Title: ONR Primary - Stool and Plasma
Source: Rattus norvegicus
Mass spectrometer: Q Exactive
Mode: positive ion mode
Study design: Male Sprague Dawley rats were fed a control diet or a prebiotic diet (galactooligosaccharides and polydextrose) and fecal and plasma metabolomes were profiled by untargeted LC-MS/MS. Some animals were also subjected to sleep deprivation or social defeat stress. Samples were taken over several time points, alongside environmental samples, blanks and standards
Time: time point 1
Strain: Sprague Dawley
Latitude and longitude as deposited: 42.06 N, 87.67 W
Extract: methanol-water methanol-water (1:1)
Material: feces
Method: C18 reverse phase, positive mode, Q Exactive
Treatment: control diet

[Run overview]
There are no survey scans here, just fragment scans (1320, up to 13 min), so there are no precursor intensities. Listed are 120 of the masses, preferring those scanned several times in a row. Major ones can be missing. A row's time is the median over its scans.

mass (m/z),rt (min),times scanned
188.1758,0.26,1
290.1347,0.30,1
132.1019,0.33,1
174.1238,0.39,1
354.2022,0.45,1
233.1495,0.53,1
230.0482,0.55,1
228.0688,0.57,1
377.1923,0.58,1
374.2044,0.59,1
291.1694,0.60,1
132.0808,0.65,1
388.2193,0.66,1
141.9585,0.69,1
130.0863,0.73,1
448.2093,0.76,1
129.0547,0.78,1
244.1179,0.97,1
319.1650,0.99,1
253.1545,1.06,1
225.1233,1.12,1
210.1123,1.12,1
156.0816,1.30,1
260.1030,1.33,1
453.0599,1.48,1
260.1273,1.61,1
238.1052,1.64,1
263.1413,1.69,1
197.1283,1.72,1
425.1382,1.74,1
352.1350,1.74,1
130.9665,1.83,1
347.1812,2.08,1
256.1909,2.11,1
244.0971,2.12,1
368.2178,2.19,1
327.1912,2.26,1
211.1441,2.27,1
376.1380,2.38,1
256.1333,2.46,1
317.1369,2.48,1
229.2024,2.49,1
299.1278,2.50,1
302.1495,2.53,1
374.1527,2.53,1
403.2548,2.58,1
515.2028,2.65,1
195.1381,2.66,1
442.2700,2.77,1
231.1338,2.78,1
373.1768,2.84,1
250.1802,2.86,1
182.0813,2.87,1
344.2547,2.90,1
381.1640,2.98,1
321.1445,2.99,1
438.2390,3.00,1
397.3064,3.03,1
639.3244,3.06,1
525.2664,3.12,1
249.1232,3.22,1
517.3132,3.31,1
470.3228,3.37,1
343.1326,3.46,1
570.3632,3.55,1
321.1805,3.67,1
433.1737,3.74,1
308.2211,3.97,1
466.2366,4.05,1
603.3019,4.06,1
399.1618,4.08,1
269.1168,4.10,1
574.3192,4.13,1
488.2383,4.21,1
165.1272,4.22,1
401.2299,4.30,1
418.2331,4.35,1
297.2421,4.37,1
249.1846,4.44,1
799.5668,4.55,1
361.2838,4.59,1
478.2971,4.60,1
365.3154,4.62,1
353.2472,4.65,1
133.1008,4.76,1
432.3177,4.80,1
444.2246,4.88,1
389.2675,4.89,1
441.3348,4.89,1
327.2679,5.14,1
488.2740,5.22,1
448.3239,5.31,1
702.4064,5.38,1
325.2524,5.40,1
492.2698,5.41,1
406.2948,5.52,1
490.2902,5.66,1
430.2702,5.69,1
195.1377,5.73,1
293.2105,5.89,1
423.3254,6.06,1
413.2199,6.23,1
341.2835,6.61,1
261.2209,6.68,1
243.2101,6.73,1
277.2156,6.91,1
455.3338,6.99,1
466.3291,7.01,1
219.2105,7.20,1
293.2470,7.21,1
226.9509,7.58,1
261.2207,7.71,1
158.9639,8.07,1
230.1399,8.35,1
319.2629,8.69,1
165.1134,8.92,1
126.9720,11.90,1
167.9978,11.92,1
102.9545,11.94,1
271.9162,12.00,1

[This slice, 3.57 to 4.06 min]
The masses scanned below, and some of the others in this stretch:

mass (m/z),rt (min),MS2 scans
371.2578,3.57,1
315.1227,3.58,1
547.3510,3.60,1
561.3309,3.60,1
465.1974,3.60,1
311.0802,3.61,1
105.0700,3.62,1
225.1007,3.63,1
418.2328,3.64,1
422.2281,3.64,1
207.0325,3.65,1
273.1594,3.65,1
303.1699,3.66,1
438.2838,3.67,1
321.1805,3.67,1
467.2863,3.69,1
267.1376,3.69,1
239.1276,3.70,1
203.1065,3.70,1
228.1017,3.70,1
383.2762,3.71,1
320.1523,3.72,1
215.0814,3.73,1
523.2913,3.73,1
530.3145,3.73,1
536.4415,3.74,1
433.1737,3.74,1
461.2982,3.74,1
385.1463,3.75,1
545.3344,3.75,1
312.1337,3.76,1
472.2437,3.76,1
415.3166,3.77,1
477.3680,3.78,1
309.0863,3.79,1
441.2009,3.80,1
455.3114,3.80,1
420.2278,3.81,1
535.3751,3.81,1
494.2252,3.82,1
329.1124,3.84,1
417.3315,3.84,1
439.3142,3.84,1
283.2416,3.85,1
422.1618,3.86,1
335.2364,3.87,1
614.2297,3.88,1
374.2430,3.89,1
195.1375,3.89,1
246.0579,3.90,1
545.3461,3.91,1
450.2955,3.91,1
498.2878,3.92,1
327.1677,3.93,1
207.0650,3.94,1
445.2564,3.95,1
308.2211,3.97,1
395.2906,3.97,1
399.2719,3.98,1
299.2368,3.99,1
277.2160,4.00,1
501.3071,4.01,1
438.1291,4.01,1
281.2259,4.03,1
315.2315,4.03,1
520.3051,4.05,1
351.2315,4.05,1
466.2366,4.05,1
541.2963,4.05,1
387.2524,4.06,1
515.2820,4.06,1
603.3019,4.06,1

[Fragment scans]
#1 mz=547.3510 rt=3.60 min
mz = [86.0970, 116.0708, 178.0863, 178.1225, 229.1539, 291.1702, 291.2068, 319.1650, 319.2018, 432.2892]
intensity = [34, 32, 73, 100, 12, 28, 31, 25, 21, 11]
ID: Low-mass fragments fit 116.0708 C5H10NO2+, 86.0970 C5H12N+. No formula scored well. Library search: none.

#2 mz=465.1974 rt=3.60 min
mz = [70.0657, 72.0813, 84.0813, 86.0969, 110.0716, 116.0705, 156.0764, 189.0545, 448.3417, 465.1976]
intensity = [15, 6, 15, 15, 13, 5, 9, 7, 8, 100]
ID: Best ion formula, uncertain: C21H29N4O8+. This spectrum alone may not be enough to confirm it.
Fragment ions: m/z 70.0657 C4H8N+; m/z 72.0813 C4H10N+; m/z 84.0813 C5H10N+; m/z 86.0969 C5H12N+; m/z 110.0716 C5H8N3+; m/z 116.0705 C5H10NO2+; m/z 156.0764 C6H10N3O2+; m/z 189.0545 C11H9O3+; m/z 465.1976 C21H29N4O8+ precursor

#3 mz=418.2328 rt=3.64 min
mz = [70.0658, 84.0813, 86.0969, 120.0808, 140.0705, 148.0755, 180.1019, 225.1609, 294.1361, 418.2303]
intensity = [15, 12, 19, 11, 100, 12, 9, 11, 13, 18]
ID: Likely formula C22H31N3O5 ([M+H]+, ion C22H32N3O5+).
Fragment ions: m/z 70.0658 C4H8N+; m/z 84.0813 C5H10N+; m/z 86.0969 C5H12N+; m/z 120.0808 C8H10N+; m/z 140.0705 C7H10NO2+; m/z 148.0755 C9H10NO+; m/z 180.1019 C10H14NO2+; m/z 225.1609 C12H21N2O2+; m/z 418.2303 C22H32N3O5+ precursor
Structure candidates for C22H31N3O5 [M+H]+, most likely first: CCC(C)C(NC(=O)C1CCCN1C(C)=O)C(=O)NC(Cc1ccccc1)C(=O)O (in silico) 0.10; CC(=O)N1CCCC1C(=O)NC(CC(C)C)C(=O)NC(Cc1ccccc1)C(=O)O (in silico) 0.04; CC(=O)N1CCCC1C(=O)NC(Cc1ccccc1)C(=O)NC(CC(C)C)C(=O)O 0.03; something else 0.83

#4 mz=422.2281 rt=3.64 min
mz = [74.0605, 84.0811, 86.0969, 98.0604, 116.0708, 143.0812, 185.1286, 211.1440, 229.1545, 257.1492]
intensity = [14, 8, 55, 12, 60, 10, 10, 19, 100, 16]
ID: Likely formula C21H31N3O6 ([M+H]+, ion C21H32N3O6+).
Fragment ions: m/z 74.0605 C3H8NO+; m/z 84.0811 C5H10N+; m/z 86.0969 C5H12N+; m/z 98.0604 C5H8NO+; m/z 116.0708 C5H10NO2+; m/z 143.0812 C6H11N2O2+; m/z 185.1286 C9H17N2O2+; m/z 211.1440 C11H19N2O2+; m/z 229.1545 C11H21N2O3+; m/z 257.1492 C12H21N2O4+

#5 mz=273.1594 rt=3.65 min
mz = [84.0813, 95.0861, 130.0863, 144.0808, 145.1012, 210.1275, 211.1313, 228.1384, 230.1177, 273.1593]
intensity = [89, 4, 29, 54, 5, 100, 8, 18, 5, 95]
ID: Likely formula C16H20N2O2 ([M+H]+, ion C16H21N2O2+).
Fragment ions: m/z 84.0813 C5H10N+; m/z 130.0863 C6H12NO2+; m/z 144.0808 C10H10N+; m/z 145.1012 C11H13+; m/z 210.1275 C15H16N+; m/z 228.1384 C15H18NO+; m/z 230.1177 C14H16NO2+; m/z 273.1593 C16H21N2O2+ precursor

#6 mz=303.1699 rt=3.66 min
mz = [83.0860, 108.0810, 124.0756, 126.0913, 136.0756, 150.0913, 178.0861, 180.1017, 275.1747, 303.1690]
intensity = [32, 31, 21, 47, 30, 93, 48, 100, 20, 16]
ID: Composition C17H23N2O3+; not identified further.
Fragment ions: m/z 83.0860 C6H11+; m/z 108.0810 C7H10N+; m/z 124.0756 C7H10NO+; m/z 126.0913 C7H12NO+; m/z 136.0756 C8H10NO+; m/z 150.0913 C9H12NO+; m/z 178.0861 C10H12NO2+; m/z 180.1017 C10H14NO2+; m/z 275.1747 C16H23N2O2+; m/z 303.1690 C17H23N2O3+ precursor

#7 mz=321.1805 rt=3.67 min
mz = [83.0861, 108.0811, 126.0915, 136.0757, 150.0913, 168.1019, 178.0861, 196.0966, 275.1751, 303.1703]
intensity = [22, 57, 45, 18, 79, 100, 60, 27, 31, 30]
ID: Likely formula C17H24N2O4 ([M+H]+, ion C17H25N2O4+).
Fragment ions: m/z 83.0861 C6H11+; m/z 108.0811 C7H10N+; m/z 126.0915 C7H12NO+; m/z 136.0757 C8H10NO+; m/z 150.0913 C9H12NO+; m/z 168.1019 C9H14NO2+; m/z 178.0861 C10H12NO2+; m/z 196.0966 C10H14NO3+; m/z 275.1751 C16H23N2O2+; m/z 303.1703 C17H23N2O3+

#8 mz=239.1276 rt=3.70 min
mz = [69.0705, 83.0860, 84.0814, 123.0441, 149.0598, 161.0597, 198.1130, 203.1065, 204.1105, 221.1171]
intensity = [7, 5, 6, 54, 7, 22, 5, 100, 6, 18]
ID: Likely formula C13H18O4 ([M+H]+, ion C13H19O4+).
Fragment ions: m/z 69.0705 C5H9+; m/z 83.0860 C6H11+; m/z 123.0441 C7H7O2+; m/z 149.0598 C9H9O2+; m/z 161.0597 C10H9O2+; m/z 203.1065 C13H15O2+; m/z 221.1171 C13H17O3+
Structure candidates for C13H18O4 [M+H]+, most likely first: 7-(3,5-dihydroxyphenyl)heptanoic acid, O=C(O)CCCCCCc1cc(O)cc(O)c1 (in silico) 0.19; something else 0.81

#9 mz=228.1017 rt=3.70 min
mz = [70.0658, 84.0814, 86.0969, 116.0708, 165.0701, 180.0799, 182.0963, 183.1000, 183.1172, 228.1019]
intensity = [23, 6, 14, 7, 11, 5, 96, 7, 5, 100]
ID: Composition C14H14NO2+; not identified further.
Fragment ions: m/z 70.0658 C4H8N+; m/z 165.0701 C13H9+; m/z 182.0963 C13H12N+; m/z 228.1019 C14H14NO2+ precursor

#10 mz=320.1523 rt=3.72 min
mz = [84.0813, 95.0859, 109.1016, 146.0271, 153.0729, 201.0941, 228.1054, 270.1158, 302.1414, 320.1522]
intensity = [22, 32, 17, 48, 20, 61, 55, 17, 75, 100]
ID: Likely formula C14H25NO5S ([M+H]+, ion C14H26NO5S+).
Fragment ions: m/z 84.0813 C5H10N+; m/z 95.0859 C7H11+; m/z 109.1016 C8H13+; m/z 146.0271 C5H8NO2S+; m/z 153.0729 C9H13S+; m/z 201.0941 C10H17O2S+; m/z 228.1054 C11H18NO2S+; m/z 270.1158 C13H20NO3S+; m/z 302.1414 C14H24NO4S+; m/z 320.1522 C14H26NO5S+ precursor

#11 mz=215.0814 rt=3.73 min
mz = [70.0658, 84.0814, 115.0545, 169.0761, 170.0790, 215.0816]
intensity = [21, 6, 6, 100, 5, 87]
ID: Likely formula C12H10N2O2 ([M+H]+, ion C12H11N2O2+).
Fragment ions: m/z 115.0545 C9H7+; m/z 169.0761 C11H9N2+; m/z 215.0816 C12H11N2O2+ precursor
Structure candidates for C12H10N2O2 [M+H]+, most likely first: 4,9-dihydro-3H-pyrido[3,4-b]indole-3-carboxylic acid, O=C(O)C1Cc2c([nH]c3ccccc23)C=N1 0.48; something else 0.52

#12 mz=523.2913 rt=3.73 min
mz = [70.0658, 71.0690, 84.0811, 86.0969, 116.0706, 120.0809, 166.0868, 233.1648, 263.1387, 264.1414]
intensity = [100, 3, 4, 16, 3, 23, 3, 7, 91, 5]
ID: Composition C29H39N4O5+; not identified further.
Fragment ions: m/z 70.0658 C4H8N+; m/z 86.0969 C5H12N+; m/z 120.0809 C8H10N+; m/z 233.1648 C14H21N2O+; m/z 263.1387 C14H19N2O3+

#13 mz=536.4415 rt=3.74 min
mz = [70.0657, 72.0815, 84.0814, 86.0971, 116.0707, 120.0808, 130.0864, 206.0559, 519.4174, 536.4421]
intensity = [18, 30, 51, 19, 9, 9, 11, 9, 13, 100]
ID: Composition C31H58N3O4+; not identified further.
Fragment ions: m/z 70.0657 C4H8N+; m/z 72.0815 C4H10N+; m/z 84.0814 C5H10N+; m/z 86.0971 C5H12N+; m/z 116.0707 C5H10NO2+; m/z 120.0808 C8H10N+; m/z 130.0864 C6H12NO2+; m/z 519.4174 C31H55N2O4+; m/z 536.4421 C31H58N3O4+ precursor

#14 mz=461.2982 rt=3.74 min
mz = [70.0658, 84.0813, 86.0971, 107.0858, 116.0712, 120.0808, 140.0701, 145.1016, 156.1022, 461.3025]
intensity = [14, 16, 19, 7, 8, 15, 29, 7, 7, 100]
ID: Low-mass fragments fit 156.1022 C8H14NO2+, 145.1016 C11H13+, 120.0808 C8H10N+, 116.0712 C5H10NO2+, 107.0858 C8H11+, 86.0971 C5H12N+, 84.0813 C5H10N+, 70.0658 C4H8N+. No formula scored well. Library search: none.

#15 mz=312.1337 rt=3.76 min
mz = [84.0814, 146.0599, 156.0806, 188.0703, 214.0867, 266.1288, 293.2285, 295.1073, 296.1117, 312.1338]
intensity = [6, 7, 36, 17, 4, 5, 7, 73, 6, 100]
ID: Likely formula C17H17N3O3 ([M+H]+, ion C17H18N3O3+).
Fragment ions: m/z 84.0814 C5H10N+; m/z 146.0599 C9H8NO+; m/z 156.0806 C11H10N+; m/z 188.0703 C11H10NO2+; m/z 214.0867 C13H12NO2+; m/z 266.1288 C16H16N3O+; m/z 295.1073 C17H15N2O3+; m/z 312.1338 C17H18N3O3+ precursor

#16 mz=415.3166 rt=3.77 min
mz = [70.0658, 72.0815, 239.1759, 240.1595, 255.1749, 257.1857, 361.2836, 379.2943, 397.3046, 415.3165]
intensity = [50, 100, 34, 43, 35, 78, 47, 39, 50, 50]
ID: Likely formula C22H42N2O5 ([M+H]+, ion C22H43N2O5+).
Fragment ions: m/z 70.0658 C4H8N+; m/z 72.0815 C4H10N+; m/z 239.1759 C13H23N2O2+; m/z 240.1595 C13H22NO3+; m/z 257.1857 C13H25N2O3+; m/z 415.3165 C22H43N2O5+ precursor

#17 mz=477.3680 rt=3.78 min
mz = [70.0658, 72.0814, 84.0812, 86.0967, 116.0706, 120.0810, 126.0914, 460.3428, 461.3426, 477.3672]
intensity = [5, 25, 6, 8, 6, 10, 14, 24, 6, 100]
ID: Composition C28H49N2O4+; not identified further.
Fragment ions: m/z 70.0658 C4H8N+; m/z 72.0814 C4H10N+; m/z 84.0812 C5H10N+; m/z 86.0967 C5H12N+; m/z 116.0706 C5H10NO2+; m/z 120.0810 C8H10N+; m/z 126.0914 C7H12NO+; m/z 460.3428 C28H46NO4+; m/z 477.3672 C28H49N2O4+ precursor

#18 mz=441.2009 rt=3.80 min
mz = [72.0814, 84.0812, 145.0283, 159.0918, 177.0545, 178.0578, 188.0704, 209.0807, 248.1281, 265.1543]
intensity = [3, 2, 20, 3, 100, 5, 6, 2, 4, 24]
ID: Tentative: Diferuloyl putrescine (C24H28N2O6, [M+H]+), O(C)c1cc(C=CC(=O)NCCCCNC(=O)C=Cc2ccc(O)c(OC)c2)ccc1O, or a close isomer.
Fragment ions: m/z 145.0283 C9H5O2+; m/z 177.0545 C10H9O3+; m/z 248.1281 C14H18NO3+; m/z 265.1543 C14H21N2O3+

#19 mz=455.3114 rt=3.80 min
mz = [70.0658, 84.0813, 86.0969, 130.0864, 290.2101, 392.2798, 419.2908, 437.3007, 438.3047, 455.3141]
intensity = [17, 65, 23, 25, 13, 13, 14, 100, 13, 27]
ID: Composition C24H43N2O6+; not identified further. This scan alone may not settle the call.
Fragment ions: m/z 70.0658 C4H8N+; m/z 84.0813 C5H10N+; m/z 86.0969 C5H12N+; m/z 130.0864 C6H12NO2+; m/z 392.2798 C23H38NO4+; m/z 419.2908 C24H39N2O4+; m/z 437.3007 C24H41N2O5+; m/z 455.3141 C24H43N2O6+ precursor

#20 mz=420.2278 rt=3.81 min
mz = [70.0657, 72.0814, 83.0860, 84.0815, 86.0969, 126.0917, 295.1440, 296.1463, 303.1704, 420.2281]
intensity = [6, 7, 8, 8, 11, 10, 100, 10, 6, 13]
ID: Best ion formula, uncertain: C25H30N3O3+.
Fragment ions: m/z 70.0657 C4H8N+; m/z 72.0814 C4H10N+; m/z 83.0860 C6H11+; m/z 84.0815 C5H10N+; m/z 86.0969 C5H12N+; m/z 126.0917 C7H12NO+; m/z 295.1440 C18H19N2O2+; m/z 303.1704 C17H23N2O3+; m/z 420.2281 C25H30N3O3+ precursor

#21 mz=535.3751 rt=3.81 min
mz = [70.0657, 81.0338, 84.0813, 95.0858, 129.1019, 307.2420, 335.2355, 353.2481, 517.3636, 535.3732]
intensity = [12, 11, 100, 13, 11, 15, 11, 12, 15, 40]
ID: Likely formula C30H50N2O6 ([M+H]+, ion C30H51N2O6+). This scan alone may not settle the call.
Fragment ions: m/z 70.0657 C4H8N+; m/z 81.0338 C5H5O+; m/z 84.0813 C5H10N+; m/z 95.0858 C7H11+; m/z 129.1019 C6H13N2O+; m/z 517.3636 C30H49N2O5+; m/z 535.3732 C30H51N2O6+ precursor

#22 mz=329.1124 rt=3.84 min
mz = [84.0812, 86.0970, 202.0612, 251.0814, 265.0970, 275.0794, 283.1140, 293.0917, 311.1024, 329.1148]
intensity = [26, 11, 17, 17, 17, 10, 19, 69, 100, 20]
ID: Best ion formula, uncertain: C17H17N2O5+.
Fragment ions: m/z 84.0812 C5H10N+; m/z 251.0814 C15H11N2O2+; m/z 265.0970 C16H13N2O2+; m/z 275.0794 C14H13NO5+•; m/z 293.0917 C17H13N2O3+; m/z 311.1024 C17H15N2O4+; m/z 329.1148 C17H17N2O5+ precursor

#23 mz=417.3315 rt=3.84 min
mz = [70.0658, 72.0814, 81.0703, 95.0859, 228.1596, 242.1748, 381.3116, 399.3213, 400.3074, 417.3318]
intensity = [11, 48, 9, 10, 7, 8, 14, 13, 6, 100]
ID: Composition C22H45N2O5+; not identified further.
Fragment ions: m/z 70.0658 C4H8N+; m/z 72.0814 C4H10N+; m/z 81.0703 C6H9+; m/z 95.0859 C7H11+; m/z 228.1596 C12H22NO3+; m/z 242.1748 C13H24NO3+; m/z 381.3116 C22H41N2O3+; m/z 399.3213 C22H43N2O4+; m/z 400.3074 C22H42NO5+; m/z 417.3318 C22H45N2O5+ precursor

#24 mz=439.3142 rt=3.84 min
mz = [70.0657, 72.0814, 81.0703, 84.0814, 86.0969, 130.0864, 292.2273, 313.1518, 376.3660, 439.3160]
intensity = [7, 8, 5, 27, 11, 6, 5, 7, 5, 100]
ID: Composition C22H44N2NaO5+; not identified further. This ion alone may not settle the call.
Fragment ions: m/z 70.0657 C4H8N+; m/z 72.0814 C4H10N+; m/z 81.0703 C6H9+; m/z 84.0814 C5H10N+; m/z 86.0969 C5H12N+; m/z 130.0864 C6H12NO2+; m/z 439.3160 C22H44N2NaO5+ precursor

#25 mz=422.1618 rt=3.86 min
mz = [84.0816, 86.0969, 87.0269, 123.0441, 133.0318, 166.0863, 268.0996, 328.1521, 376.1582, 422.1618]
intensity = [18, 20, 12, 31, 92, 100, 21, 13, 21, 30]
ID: Precursor loses CH2O2 to 376.1582. Low-mass fragments fit 123.0441 C7H7O2+, 86.0969 C5H12N+, 84.0816 C5H10N+. Candidate ion formulas, none certain: C21H28NO6S+, score 0.31. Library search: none.

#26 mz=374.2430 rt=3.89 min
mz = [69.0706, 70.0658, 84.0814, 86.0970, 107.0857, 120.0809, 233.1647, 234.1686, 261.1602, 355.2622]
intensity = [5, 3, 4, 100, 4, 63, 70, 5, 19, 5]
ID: Composition C21H32N3O3+; not identified further.
Fragment ions: m/z 69.0706 C5H9+; m/z 86.0970 C5H12N+; m/z 107.0857 C8H11+; m/z 120.0809 C8H10N+; m/z 233.1647 C14H21N2O+; m/z 261.1602 C15H21N2O2+

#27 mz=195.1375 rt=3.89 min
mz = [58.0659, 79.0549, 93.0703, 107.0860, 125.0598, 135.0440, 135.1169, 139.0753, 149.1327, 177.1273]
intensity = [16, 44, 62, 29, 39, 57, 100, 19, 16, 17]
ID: Likely formula C12H18O2 ([M+H]+, ion C12H19O2+).
Fragment ions: m/z 79.0549 C6H7+; m/z 93.0703 C7H9+; m/z 107.0860 C8H11+; m/z 125.0598 C7H9O2+; m/z 135.1169 C10H15+; m/z 139.0753 C8H11O2+; m/z 149.1327 C11H17+; m/z 177.1273 C12H17O+

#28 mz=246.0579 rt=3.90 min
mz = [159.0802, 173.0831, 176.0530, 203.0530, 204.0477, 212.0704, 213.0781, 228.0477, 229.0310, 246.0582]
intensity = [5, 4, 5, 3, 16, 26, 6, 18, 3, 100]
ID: Likely formula C13H11NO2S ([M+H]+, ion C13H12NO2S+).
Fragment ions: m/z 159.0802 C11H11O+; m/z 173.0831 C11H11NO+•; m/z 176.0530 C10H10NS+; m/z 203.0530 C12H11OS+; m/z 204.0477 C11H10NOS+; m/z 212.0704 C13H10NO2+; m/z 213.0781 C13H11NO2+•; m/z 228.0477 C13H10NOS+; m/z 246.0582 C13H12NO2S+ precursor

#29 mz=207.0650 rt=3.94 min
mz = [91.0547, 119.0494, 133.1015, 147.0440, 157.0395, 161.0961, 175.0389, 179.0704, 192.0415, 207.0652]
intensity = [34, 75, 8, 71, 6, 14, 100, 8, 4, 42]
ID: Putatively Sinapic acid (C11H12O5, [M+H-H2O]+): COc1cc(C=CC(=O)O)cc(OC)c1O.
Fragment ions: m/z 91.0547 C7H7+ benzyl/tropylium; m/z 119.0494 C8H7O+; m/z 147.0440 C9H7O2+ coumaroyl acylium; m/z 175.0389 C10H7O3+; m/z 179.0704 C10H11O3+; m/z 207.0652 C11H11O4+ precursor

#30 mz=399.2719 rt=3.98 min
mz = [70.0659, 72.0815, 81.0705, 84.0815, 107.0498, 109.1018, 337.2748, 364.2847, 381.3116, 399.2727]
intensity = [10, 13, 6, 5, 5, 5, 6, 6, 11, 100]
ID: Low-mass fragments fit 109.1018 C8H13+, 107.0498 C7H7O+, 84.0815 C5H10N+, 81.0705 C6H9+, 72.0815 C4H10N+, 70.0659 C4H8N+. No formula scored well. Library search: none.

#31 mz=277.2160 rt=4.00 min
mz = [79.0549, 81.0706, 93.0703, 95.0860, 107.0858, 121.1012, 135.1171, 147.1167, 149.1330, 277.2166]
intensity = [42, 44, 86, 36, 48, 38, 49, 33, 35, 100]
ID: Composition C18H29O2+; not identified further.
Fragment ions: m/z 79.0549 C6H7+; m/z 81.0706 C6H9+; m/z 93.0703 C7H9+; m/z 95.0860 C7H11+; m/z 107.0858 C8H11+; m/z 121.1012 C9H13+; m/z 135.1171 C10H15+; m/z 147.1167 C11H15+; m/z 149.1330 C11H17+; m/z 277.2166 C18H29O2+ precursor

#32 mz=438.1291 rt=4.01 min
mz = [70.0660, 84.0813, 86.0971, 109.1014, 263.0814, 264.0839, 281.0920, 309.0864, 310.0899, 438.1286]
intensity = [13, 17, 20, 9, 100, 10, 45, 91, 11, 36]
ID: Likely formula C22H19N3O7 ([M+H]+, ion C22H20N3O7+).
Fragment ions: m/z 70.0660 C4H8N+; m/z 84.0813 C5H10N+; m/z 109.1014 C8H13+; m/z 263.0814 C16H11N2O2+; m/z 281.0920 C16H13N2O3+; m/z 309.0864 C17H13N2O4+; m/z 438.1286 C22H20N3O7+ precursor
Structure candidates for C22H19N3O7 [M+H]+, most likely first: O=C(O)CCC(NC(=O)c1cc2c([nH]c3ccccc32)c(-c2ccc(CO)o2)n1)C(=O)O (in silico) 0.21; something else 0.79

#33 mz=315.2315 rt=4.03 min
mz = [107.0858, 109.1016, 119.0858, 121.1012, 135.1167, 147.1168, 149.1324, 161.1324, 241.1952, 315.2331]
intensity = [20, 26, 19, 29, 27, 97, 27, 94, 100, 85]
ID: Composition C21H31O2+; not identified further.
Fragment ions: m/z 107.0858 C8H11+; m/z 109.1016 C8H13+; m/z 119.0858 C9H11+; m/z 121.1012 C9H13+; m/z 135.1167 C10H15+; m/z 147.1168 C11H15+; m/z 149.1324 C11H17+; m/z 161.1324 C12H17+; m/z 241.1952 C18H25+; m/z 315.2331 C21H31O2+ precursor

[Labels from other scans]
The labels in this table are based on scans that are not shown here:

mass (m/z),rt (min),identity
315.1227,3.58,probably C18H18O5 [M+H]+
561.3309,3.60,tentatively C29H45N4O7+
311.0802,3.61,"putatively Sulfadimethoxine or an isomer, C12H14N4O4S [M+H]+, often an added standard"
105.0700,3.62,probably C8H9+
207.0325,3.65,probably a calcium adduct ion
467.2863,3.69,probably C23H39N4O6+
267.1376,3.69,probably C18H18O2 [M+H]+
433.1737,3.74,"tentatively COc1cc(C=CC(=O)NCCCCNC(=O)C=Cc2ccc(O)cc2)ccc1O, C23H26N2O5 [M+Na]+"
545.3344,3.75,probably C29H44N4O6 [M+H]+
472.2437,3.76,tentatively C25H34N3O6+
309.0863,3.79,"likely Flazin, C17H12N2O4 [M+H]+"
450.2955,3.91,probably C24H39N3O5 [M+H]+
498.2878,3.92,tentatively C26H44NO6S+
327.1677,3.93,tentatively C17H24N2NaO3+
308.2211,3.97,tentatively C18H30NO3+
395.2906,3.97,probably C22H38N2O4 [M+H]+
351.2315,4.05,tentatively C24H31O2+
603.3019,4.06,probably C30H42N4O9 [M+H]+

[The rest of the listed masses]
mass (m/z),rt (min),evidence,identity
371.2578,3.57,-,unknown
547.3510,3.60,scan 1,unknown
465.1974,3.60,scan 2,tentatively C21H29N4O8+
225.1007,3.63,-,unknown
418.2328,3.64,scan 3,probably C22H31N3O5 [M+H]+
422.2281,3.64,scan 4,probably C21H31N3O6 [M+H]+
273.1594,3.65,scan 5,probably C16H20N2O2 [M+H]+
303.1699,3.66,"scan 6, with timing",probably [M+H-H2O]+ of the molecule that gives 321.1805 (C17H24N2O4)
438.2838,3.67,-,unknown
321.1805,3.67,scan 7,probably C17H24N2O4 [M+H]+
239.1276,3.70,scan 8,probably C13H18O4 [M+H]+
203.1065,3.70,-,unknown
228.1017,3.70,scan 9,C14H14NO2+
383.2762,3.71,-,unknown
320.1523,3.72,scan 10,probably C14H25NO5S [M+H]+
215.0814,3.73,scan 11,probably C12H10N2O2 [M+H]+
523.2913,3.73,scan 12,C29H39N4O5+
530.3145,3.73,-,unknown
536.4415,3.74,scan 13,C31H58N3O4+
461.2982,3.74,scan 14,unknown
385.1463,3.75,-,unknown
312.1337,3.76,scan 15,probably C17H17N3O3 [M+H]+
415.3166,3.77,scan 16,probably C22H42N2O5 [M+H]+
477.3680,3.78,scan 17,C28H49N2O4+
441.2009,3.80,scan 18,"tentatively Diferuloyl putrescine or an isomer, C24H28N2O6 [M+H]+"
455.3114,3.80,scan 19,probably C24H43N2O6+
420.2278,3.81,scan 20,tentatively C25H30N3O3+
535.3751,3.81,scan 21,probably C30H50N2O6 [M+H]+
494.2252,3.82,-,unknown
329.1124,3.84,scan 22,tentatively C17H17N2O5+
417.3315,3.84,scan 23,C22H45N2O5+
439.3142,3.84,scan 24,probably C22H44N2NaO5+
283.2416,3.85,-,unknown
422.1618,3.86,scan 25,unknown
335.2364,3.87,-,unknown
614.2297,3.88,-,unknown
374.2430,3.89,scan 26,C21H32N3O3+
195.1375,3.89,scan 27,probably C12H18O2 [M+H]+
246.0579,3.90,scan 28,probably C13H11NO2S [M+H]+
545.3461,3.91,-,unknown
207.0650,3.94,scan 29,"putatively Sinapic acid, C11H12O5 [M+H-H2O]+"
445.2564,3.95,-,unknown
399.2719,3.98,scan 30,unknown
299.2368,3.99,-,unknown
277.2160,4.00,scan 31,C18H29O2+
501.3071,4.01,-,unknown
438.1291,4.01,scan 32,probably C22H19N3O7 [M+H]+
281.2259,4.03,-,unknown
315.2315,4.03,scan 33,C21H31O2+
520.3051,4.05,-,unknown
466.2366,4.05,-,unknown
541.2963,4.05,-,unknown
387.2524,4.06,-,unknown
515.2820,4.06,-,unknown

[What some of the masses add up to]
- At 3.67 min, 2 masses probably come from one molecule, C17H24N2O4: 321.1805 [M+H]+ and 303.1699 [M+H-H2O]+.